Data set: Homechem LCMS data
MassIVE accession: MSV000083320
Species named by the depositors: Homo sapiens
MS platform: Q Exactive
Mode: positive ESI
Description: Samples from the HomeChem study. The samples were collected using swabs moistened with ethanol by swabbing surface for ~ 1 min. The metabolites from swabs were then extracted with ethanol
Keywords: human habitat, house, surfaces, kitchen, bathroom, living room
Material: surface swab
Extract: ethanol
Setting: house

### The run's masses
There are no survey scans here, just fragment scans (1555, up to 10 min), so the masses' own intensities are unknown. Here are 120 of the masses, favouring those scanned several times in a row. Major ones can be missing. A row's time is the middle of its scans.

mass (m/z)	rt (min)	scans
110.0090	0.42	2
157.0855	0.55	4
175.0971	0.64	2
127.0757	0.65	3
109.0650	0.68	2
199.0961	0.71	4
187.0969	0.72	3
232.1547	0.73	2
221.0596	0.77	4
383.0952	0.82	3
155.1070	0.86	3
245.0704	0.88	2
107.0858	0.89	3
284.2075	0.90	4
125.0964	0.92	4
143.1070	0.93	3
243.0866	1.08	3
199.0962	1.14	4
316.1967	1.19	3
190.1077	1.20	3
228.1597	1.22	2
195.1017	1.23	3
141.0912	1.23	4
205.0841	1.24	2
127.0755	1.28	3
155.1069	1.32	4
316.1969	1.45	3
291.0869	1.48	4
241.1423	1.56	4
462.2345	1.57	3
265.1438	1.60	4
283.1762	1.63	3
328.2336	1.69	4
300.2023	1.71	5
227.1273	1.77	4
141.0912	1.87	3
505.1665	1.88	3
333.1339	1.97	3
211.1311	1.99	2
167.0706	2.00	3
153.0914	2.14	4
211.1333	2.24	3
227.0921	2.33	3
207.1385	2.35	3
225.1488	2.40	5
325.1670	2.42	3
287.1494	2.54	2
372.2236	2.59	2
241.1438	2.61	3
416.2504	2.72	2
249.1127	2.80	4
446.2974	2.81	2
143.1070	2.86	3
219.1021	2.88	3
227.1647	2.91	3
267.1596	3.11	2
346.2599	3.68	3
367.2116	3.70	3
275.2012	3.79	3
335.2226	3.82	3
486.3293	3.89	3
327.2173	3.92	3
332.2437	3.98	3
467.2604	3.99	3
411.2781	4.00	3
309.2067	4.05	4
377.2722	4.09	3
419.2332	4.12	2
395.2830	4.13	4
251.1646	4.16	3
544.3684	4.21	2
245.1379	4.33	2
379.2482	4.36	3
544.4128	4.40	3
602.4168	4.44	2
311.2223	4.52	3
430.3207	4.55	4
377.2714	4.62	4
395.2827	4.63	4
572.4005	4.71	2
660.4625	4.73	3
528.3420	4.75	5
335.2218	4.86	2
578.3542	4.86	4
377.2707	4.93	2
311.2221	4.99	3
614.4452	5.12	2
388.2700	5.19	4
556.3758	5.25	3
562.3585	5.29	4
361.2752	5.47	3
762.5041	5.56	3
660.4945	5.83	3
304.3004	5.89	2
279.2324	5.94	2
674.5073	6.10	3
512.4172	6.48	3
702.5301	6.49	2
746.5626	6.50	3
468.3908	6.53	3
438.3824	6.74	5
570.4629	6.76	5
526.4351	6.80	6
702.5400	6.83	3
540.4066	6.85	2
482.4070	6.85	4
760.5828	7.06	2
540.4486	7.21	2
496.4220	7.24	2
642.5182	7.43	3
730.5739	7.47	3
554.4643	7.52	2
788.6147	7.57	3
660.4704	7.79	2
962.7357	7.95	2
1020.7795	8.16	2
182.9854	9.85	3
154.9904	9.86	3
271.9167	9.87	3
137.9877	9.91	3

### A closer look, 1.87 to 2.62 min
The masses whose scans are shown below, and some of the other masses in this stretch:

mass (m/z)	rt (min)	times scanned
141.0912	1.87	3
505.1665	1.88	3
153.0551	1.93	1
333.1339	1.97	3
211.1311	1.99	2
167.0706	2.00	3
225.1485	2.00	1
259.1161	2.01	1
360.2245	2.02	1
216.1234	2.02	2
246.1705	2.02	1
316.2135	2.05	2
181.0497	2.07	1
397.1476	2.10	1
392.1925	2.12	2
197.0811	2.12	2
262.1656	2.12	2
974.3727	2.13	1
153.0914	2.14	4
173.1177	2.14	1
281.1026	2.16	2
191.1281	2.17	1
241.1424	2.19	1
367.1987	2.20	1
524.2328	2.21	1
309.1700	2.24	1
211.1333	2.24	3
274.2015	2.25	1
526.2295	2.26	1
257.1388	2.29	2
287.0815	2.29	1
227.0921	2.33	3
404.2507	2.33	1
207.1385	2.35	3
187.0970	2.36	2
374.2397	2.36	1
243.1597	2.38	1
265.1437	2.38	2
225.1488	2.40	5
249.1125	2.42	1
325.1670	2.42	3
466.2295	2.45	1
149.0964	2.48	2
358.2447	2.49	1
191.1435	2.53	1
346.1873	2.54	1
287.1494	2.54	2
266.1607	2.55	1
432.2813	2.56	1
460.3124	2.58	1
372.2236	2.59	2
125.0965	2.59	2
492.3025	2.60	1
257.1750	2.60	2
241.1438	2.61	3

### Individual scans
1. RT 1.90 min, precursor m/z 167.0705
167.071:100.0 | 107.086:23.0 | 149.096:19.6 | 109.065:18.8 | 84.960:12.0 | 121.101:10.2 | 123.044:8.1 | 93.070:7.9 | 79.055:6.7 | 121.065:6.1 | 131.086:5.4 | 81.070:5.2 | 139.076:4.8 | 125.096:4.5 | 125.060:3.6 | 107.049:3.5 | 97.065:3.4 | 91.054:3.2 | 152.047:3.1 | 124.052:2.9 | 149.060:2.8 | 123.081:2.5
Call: Ion C9H11O3+, likely [M+H]+ of C9H10O3; structure open. Confidence 0.85.
Peak assignments: 79.055 = C6H7+ (C3H4O3 lost) | 81.070 = C6H9+ (C3H2O3 lost) | 91.054 = C7H7+ (C2H4O3 lost) | 93.070 = C7H9+ (C2H2O3 lost) | 97.065 = C6H9O+ (C3H2O2 lost) | 107.049 = C7H7O+ (C2H4O2 lost) | 109.065 = C7H9O+ (C2H2O2 lost) | 121.065 = C8H9O+ (CH2O2 lost) | 123.044 = C7H7O2+ (C2H4O lost) | 123.081 = C8H11O+ (CO2 lost) | 124.052 = C7H8O2+• | 125.060 = C7H9O2+ (C2H2O lost) | 139.076 = C8H11O2+ (CO lost) | 149.060 = C9H9O2+ (H2O lost) | 152.047 = C8H8O3+• | 167.071 = C9H11O3+ (precursor)

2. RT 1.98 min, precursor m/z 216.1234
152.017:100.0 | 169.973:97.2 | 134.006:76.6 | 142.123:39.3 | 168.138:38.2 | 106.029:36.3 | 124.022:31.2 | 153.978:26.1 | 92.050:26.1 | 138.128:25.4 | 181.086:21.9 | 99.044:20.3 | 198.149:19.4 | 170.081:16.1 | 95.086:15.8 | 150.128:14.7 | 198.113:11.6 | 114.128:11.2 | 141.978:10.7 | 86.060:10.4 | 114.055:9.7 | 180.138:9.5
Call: Best ion formula, uncertain: C10H18NO4+.

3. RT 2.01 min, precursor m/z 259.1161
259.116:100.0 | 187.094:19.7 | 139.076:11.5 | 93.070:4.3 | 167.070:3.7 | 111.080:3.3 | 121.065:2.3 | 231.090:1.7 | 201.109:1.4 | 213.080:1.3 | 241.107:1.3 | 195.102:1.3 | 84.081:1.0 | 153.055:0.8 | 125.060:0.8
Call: Best ion formula, uncertain: C10H20NaO6+. Another ion of the same compound would help confirm this. Confidence 0.56.
Peak assignments: 93.070 = C7H9+ | 111.080 = C7H11O+ | 121.065 = C8H9O+ | 125.060 = C7H9O2+ | 139.076 = C8H11O2+ | 153.055 = C8H9O3+ | 167.070 = C9H11O3+ | 187.094 = C7H16NaO4+ (C3H4O2 lost) | 259.116 = C10H20NaO6+ (precursor)

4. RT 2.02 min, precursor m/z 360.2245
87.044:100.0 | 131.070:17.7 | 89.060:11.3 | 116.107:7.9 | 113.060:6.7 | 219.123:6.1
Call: Fragments with one fitting formula: 131.070 C6H11O3+, 116.107 C6H14NO+, 113.060 C6H9O2+, 89.060 C4H9O2+, 87.044 C4H7O2+.

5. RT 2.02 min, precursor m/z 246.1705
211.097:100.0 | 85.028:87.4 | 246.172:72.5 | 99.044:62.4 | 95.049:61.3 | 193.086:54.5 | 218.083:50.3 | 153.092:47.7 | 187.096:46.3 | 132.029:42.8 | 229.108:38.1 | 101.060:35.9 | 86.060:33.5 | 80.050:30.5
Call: Best ion formula, uncertain: C12H24NO4+. Confidence 0.79.
Peak assignments: 80.050 = C5H6N+ | 85.028 = C4H5O2+ (C8H19NO2 lost) | 86.060 = C4H8NO+ (C8H16O3 lost) | 95.049 = C6H7O+ | 99.044 = C5H7O2+ (C7H17NO2 lost) | 101.060 = C5H9O2+ (C7H15NO2 lost) | 132.029 = C4H6NO4+ (C8H18 lost) | 153.092 = C9H13O2+ | 187.096 = C9H15O4+ (C3H9N lost) | 246.172 = C12H24NO4+ (precursor)

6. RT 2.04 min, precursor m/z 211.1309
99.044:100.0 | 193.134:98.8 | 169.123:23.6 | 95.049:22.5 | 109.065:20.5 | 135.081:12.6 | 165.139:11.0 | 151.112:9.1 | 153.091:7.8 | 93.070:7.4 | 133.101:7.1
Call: Fragments with one fitting formula: 169.123 C10H17O2+, 165.139 C10H17N2+, 135.081 C9H11O+.

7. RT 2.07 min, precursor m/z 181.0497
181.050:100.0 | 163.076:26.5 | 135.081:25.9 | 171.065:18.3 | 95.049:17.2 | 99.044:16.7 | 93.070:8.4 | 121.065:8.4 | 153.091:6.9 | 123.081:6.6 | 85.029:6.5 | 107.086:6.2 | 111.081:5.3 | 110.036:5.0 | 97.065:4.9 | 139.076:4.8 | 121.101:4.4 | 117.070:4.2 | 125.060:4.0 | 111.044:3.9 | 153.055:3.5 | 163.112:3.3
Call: Composition C9H9O4+; not identified further.

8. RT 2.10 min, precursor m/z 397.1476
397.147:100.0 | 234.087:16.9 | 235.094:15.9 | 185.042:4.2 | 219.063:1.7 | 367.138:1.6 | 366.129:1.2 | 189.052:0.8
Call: [M+Na]+ of C17H26O9; a weak lead is Dihydrosyringin, COc1cc(CCCO)cc(OC)c1OC1OC(CO)C(O)C(O)C1O or something close to it. Confidence 0.54. Class: Organooxygen compounds.
Peak assignments: 185.042 = C6H10NaO5+ | 189.052 = C9H10NaO3+ | 219.063 = C10H12NaO4+ (C7H14O5 lost) | 234.087 = C11H15NaO4+• | 235.094 = C11H16NaO4+ (C6H10O5 lost) | 367.138 = C16H24NaO8+ (CH2O lost) | 397.147 = C17H26NaO9+ (precursor)

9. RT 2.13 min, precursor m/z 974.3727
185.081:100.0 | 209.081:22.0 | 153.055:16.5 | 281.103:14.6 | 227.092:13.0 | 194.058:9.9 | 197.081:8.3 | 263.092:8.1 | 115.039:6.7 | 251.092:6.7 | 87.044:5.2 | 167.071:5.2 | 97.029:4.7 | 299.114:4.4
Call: Best ion formula, uncertain: C40H64NO26+. Confidence 0.67.
Peak assignments: 87.044 = C4H7O2+ | 97.029 = C5H5O2+ | 115.039 = C5H7O3+ | 153.055 = C8H9O3+ | 167.071 = C9H11O3+ | 185.081 = C9H13O4+ | 197.081 = C10H13O4+ | 209.081 = C11H13O4+ | 227.092 = C11H15O5+ | 251.092 = C13H15O5+ | 263.092 = C14H15O5+ | 281.103 = C14H17O6+ | 299.114 = C14H19O7+

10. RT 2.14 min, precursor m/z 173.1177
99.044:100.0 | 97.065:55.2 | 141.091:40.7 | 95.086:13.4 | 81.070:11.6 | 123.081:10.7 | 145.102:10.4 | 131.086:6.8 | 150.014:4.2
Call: Ion C9H17O3+, likely [M+H]+ of C9H16O3; structure open. Confidence 0.86.
Peak assignments: 81.070 = C6H9+ (C3H8O3 lost) | 95.086 = C7H11+ (C2H6O3 lost) | 97.065 = C6H9O+ (C3H8O2 lost) | 99.044 = C5H7O2+ (C4H10O lost) | 123.081 = C8H11O+ | 141.091 = C8H13O2+ (CH4O lost)

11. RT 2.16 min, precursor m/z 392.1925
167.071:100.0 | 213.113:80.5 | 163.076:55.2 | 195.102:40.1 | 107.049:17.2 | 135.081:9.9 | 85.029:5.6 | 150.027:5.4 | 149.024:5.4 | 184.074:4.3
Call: Elutes with scan 8, and the two masses fit one molecule, C17H26O9, as [M+Na]+ there and [M+NH4]+ here. [M+NH4]+ of C17H26O9; a weak lead is Dihydrosyringin, COc1cc(CCCO)cc(OC)c1OC1OC(CO)C(O)C(O)C1O or something close to it. Confidence 0.60. Class: Organooxygen compounds.
Peak assignments: 85.029 = C4H5O2+ | 107.049 = C7H7O+ | 135.081 = C9H11O+ | 149.024 = C8H5O3+ | 163.076 = C10H11O2+ | 167.071 = C9H11O3+ | 195.102 = C11H15O3+ (C6H15NO6 lost) | 213.113 = C11H17O4+ (C6H13NO5 lost)

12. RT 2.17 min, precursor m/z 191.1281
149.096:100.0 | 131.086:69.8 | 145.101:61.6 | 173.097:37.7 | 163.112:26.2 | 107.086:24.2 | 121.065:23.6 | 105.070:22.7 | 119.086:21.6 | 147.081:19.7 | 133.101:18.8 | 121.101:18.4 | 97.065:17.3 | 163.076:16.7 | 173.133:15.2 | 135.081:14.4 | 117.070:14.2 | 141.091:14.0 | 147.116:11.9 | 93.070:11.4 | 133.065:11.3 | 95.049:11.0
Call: Composition C9H19O4+; not identified further. Another ion of the same compound would help confirm this. Some main peaks are unassigned, so the spectrum may be mixed.

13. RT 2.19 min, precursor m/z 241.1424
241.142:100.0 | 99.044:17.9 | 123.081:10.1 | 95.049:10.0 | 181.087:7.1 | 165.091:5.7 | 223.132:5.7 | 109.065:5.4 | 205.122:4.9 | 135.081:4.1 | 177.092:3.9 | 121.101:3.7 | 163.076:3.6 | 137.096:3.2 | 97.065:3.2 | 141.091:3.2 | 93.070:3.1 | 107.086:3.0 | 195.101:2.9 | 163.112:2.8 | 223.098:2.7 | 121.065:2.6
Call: Precursor loses H2O to 223.132, 2 H2O to 205.122, C2H6O to 195.101. Fragments with one fitting formula: 163.112 C11H15O+, 141.091 C8H13O2+, 137.096 C9H13O+, 135.081 C9H11O+, 123.081 C8H11O+, 121.101 C9H13+, 121.065 C8H9O+, 109.065 C7H9O+, 107.086 C8H11+, 99.044 C5H7O2+, 97.065 C6H9O+, 95.049 C6H7O+, 93.070 C7H9+.

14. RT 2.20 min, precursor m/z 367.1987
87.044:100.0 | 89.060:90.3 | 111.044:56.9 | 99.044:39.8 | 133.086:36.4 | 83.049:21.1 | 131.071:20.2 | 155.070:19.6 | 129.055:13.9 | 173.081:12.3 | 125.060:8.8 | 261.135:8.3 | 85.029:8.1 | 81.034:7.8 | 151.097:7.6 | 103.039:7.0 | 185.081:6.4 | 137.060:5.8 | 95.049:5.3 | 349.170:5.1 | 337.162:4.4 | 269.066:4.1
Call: Ion C16H31O9+, likely [M+H]+ of C16H30O9; structure open. Confidence 0.75.
Candidates for C16H30O9 [M+H]+, with the chance of each: 0.40 OCCOCCOCCOC=COC=COCCOCCOCCO | 0.06 OCCOCCOCCOC1COC2C(OCCOCCO)COC12 (in silico) | 0.54 not listed
Peak assignments: 81.034 = C5H5O+ | 83.049 = C5H7O+ | 85.029 = C4H5O2+ | 87.044 = C4H7O2+ | 89.060 = C4H9O2+ | 95.049 = C6H7O+ | 99.044 = C5H7O2+ | 103.039 = C4H7O3+ | 111.044 = C6H7O2+ | 125.060 = C7H9O2+ | 129.055 = C6H9O3+ | 131.071 = C6H11O3+ | 133.086 = C6H13O3+ | 137.060 = C8H9O2+ | 151.097 = C6H15O4+ | 155.070 = C8H11O3+ | 173.081 = C8H13O4+ (C8H18O5 lost) | 185.081 = C9H13O4+ | 261.135 = C12H21O6+ (C4H10O3 lost)

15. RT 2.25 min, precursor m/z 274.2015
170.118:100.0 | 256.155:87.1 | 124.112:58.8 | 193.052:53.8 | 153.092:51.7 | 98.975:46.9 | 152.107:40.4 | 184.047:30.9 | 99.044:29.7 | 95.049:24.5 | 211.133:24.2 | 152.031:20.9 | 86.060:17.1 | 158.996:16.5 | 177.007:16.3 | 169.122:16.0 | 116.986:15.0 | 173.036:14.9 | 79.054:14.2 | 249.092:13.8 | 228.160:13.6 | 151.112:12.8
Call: Best ion formula, uncertain: C14H28NO4+.

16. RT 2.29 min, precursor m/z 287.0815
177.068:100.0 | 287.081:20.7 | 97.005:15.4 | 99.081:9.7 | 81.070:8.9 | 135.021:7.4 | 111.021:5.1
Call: Likely CCC1(COP(C)(=O)OC)COP(C)(=O)OC1 (C9H20O6P2, [M+H]+). Confidence 0.78. Class: Organooxygen compounds.
Candidates for C9H20O6P2 [M+H]+, with the chance of each: 0.78 CCC1(COP(C)(=O)OC)COP(C)(=O)OC1 | 0.22 not listed
Peak assignments: 81.070 = C6H9+ | 97.005 = CH6O3P+ (C8H15O3P lost) | 99.081 = C6H11O+ (C3H10O5P2 lost) | 111.021 = C2H8O3P+ (C7H13O3P lost) | 135.021 = C4H8O3P+ (C5H13O3P lost) | 177.068 = C7H14O3P+ from *CC1(CC)COP(C)(=O)OC1 | 287.081 = C9H21O6P2+ (precursor)

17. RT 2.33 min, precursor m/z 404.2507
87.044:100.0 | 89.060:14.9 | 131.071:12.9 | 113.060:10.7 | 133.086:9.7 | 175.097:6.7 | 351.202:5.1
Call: Best ion formula, uncertain: C16H38NO10+. Another ion of the same compound would help confirm this. Confidence 0.78.
Peak assignments: 87.044 = C4H7O2+ | 89.060 = C4H9O2+ | 113.060 = C6H9O2+ | 131.071 = C6H11O3+ | 133.086 = C6H13O3+ | 175.097 = C8H15O4+ | 351.202 = C16H31O8+ (2 H2O + NH3 lost)

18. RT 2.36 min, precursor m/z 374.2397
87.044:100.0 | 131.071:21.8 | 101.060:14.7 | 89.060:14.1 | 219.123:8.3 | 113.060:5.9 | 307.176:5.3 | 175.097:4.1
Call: Best ion formula, uncertain: C15H36NO9+. Confidence 0.66.
Candidates for C15H32O9 [M+NH4]+, with the chance of each: 0.41 COC(O)COCCOCCOCCOCCOCCOCCO | 0.59 not listed
Peak assignments: 87.044 = C4H7O2+ | 89.060 = C4H9O2+ | 101.060 = C5H9O2+ | 113.060 = C6H9O2+ | 131.071 = C6H11O3+ | 175.097 = C8H15O4+ | 307.176 = C14H27O7+

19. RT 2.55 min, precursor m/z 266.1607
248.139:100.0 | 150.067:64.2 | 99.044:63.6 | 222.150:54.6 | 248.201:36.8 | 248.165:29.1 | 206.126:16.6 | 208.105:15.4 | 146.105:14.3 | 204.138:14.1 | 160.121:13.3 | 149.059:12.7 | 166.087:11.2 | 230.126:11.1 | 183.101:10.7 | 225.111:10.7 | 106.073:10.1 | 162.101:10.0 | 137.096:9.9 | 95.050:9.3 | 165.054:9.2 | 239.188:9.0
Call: Best ion formula, uncertain: C11H24NO6+. Another ion of the same compound would help confirm this.

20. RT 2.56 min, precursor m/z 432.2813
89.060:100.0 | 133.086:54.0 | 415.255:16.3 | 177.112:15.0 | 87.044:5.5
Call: Likely Nonaethylene glycol, OCCOCCOCCOCCOCCOCCOCCOCCOCCO (C18H38O10, [M+NH4]+). Confidence 0.88. Class: Organooxygen compounds.
Candidates for C18H38O10 [M+NH4]+, with the chance of each: 0.88 Nonaethylene glycol, OCCOCCOCCOCCOCCOCCOCCOCCOCCO | 0.12 not listed
Peak assignments: 87.044 = C4H7O2+ | 89.060 = C4H9O2+ from *CCOCCO | 133.086 = C6H13O3+ from *CCOCCOCCO | 177.112 = C8H17O4+ from *CCOCCOCCOCCO | 415.255 = C18H39O10+ (NH3 lost)

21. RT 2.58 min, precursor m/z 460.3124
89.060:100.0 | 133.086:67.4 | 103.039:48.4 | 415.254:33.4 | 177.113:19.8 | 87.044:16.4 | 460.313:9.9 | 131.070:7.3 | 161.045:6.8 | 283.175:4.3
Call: [M+NH4]+ of C20H42O10; best candidate, uncertain: PEG-10EO, CCOCCOCCOCCOCCOCCOCCOCCOCCOCCO. Confidence 0.53. Class: Organooxygen compounds.
Candidates for C20H42O10 [M+NH4]+, with the chance of each: 0.53 PEG-10EO, CCOCCOCCOCCOCCOCCOCCOCCOCCOCCO | 0.47 not listed
Peak assignments: 87.044 = C4H7O2+ | 89.060 = C4H9O2+ | 103.039 = C4H7O3+ | 131.070 = C6H11O3+ | 133.086 = C6H13O3+ | 161.045 = C6H9O5+ | 177.113 = C8H17O4+ | 415.254 = C18H39O10+ (C2H7N lost) | 460.313 = C20H46NO10+ (precursor)

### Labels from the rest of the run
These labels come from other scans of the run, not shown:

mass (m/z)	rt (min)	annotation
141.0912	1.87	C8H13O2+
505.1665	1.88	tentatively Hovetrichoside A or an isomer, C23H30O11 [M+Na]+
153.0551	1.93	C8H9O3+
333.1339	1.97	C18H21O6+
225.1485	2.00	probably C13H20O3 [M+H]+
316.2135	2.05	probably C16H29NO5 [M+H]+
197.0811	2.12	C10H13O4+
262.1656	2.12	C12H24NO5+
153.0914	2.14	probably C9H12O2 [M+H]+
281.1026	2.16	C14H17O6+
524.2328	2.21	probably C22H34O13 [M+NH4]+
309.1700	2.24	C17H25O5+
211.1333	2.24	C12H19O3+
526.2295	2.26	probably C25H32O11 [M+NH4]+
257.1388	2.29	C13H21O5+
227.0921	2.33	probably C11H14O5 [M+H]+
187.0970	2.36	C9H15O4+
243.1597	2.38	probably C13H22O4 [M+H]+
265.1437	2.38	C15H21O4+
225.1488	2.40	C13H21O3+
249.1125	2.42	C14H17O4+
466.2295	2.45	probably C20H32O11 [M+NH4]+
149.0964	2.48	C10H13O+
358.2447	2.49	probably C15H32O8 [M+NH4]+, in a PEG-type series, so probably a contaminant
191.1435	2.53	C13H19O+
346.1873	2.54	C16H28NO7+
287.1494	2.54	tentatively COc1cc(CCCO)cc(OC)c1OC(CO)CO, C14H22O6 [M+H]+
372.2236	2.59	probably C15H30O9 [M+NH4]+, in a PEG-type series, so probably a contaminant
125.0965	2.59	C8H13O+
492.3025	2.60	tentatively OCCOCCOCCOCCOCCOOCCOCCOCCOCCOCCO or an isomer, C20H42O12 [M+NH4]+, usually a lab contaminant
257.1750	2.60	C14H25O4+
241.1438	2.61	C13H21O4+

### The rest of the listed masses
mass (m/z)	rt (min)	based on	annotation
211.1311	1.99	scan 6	unknown
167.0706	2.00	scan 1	probably C9H10O3 [M+H]+
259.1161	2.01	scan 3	tentatively C10H20NaO6+
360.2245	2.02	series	likely an ethoxylated polymer, one of a series 44.026 Da apart in neutral mass
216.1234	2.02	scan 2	tentatively C10H18NO4+
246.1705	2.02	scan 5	tentatively C12H24NO4+
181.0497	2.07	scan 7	probably C9H9O4+
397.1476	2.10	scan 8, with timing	probably [M+Na]+ of the molecule that gives 392.1925 (tentatively Dihydrosyringin or an isomer)
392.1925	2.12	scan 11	tentatively Dihydrosyringin or an isomer, C17H26O9 [M+NH4]+
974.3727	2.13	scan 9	tentatively C40H64NO26+
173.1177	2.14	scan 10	probably C9H16O3 [M+H]+
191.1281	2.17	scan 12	probably C9H19O4+ (the spectrum may be mixed)
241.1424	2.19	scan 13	unknown
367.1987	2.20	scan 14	probably C16H30O9 [M+H]+
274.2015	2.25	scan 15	tentatively C14H28NO4+
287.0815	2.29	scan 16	likely CCC1(COP(C)(=O)OC)COP(C)(=O)OC1, C9H20O6P2 [M+H]+, usually a lab contaminant
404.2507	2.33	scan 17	tentatively C16H38NO10+, in a PEG-type series, so probably a contaminant
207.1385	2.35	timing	probably [M+H-2H2O]+ of the molecule that gives 243.1597 (C13H22O4)
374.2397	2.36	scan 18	tentatively C15H36NO9+
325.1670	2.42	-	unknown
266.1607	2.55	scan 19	tentatively C11H24NO6+
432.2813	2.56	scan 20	likely Nonaethylene glycol, C18H38O10 [M+NH4]+, usually a lab contaminant
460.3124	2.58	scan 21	tentatively PEG-10EO, C20H42O10 [M+NH4]+, usually a lab contaminant

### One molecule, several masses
- At 2.12 min, 2 masses probably come from one molecule, tentatively Dihydrosyringin or an isomer (C17H26O9): 392.1925 [M+NH4]+ and 397.1476 [M+Na]+.
- At 2.38 min, 2 masses probably come from one molecule, C13H22O4: 243.1597 [M+H]+ and 207.1385 [M+H-2H2O]+.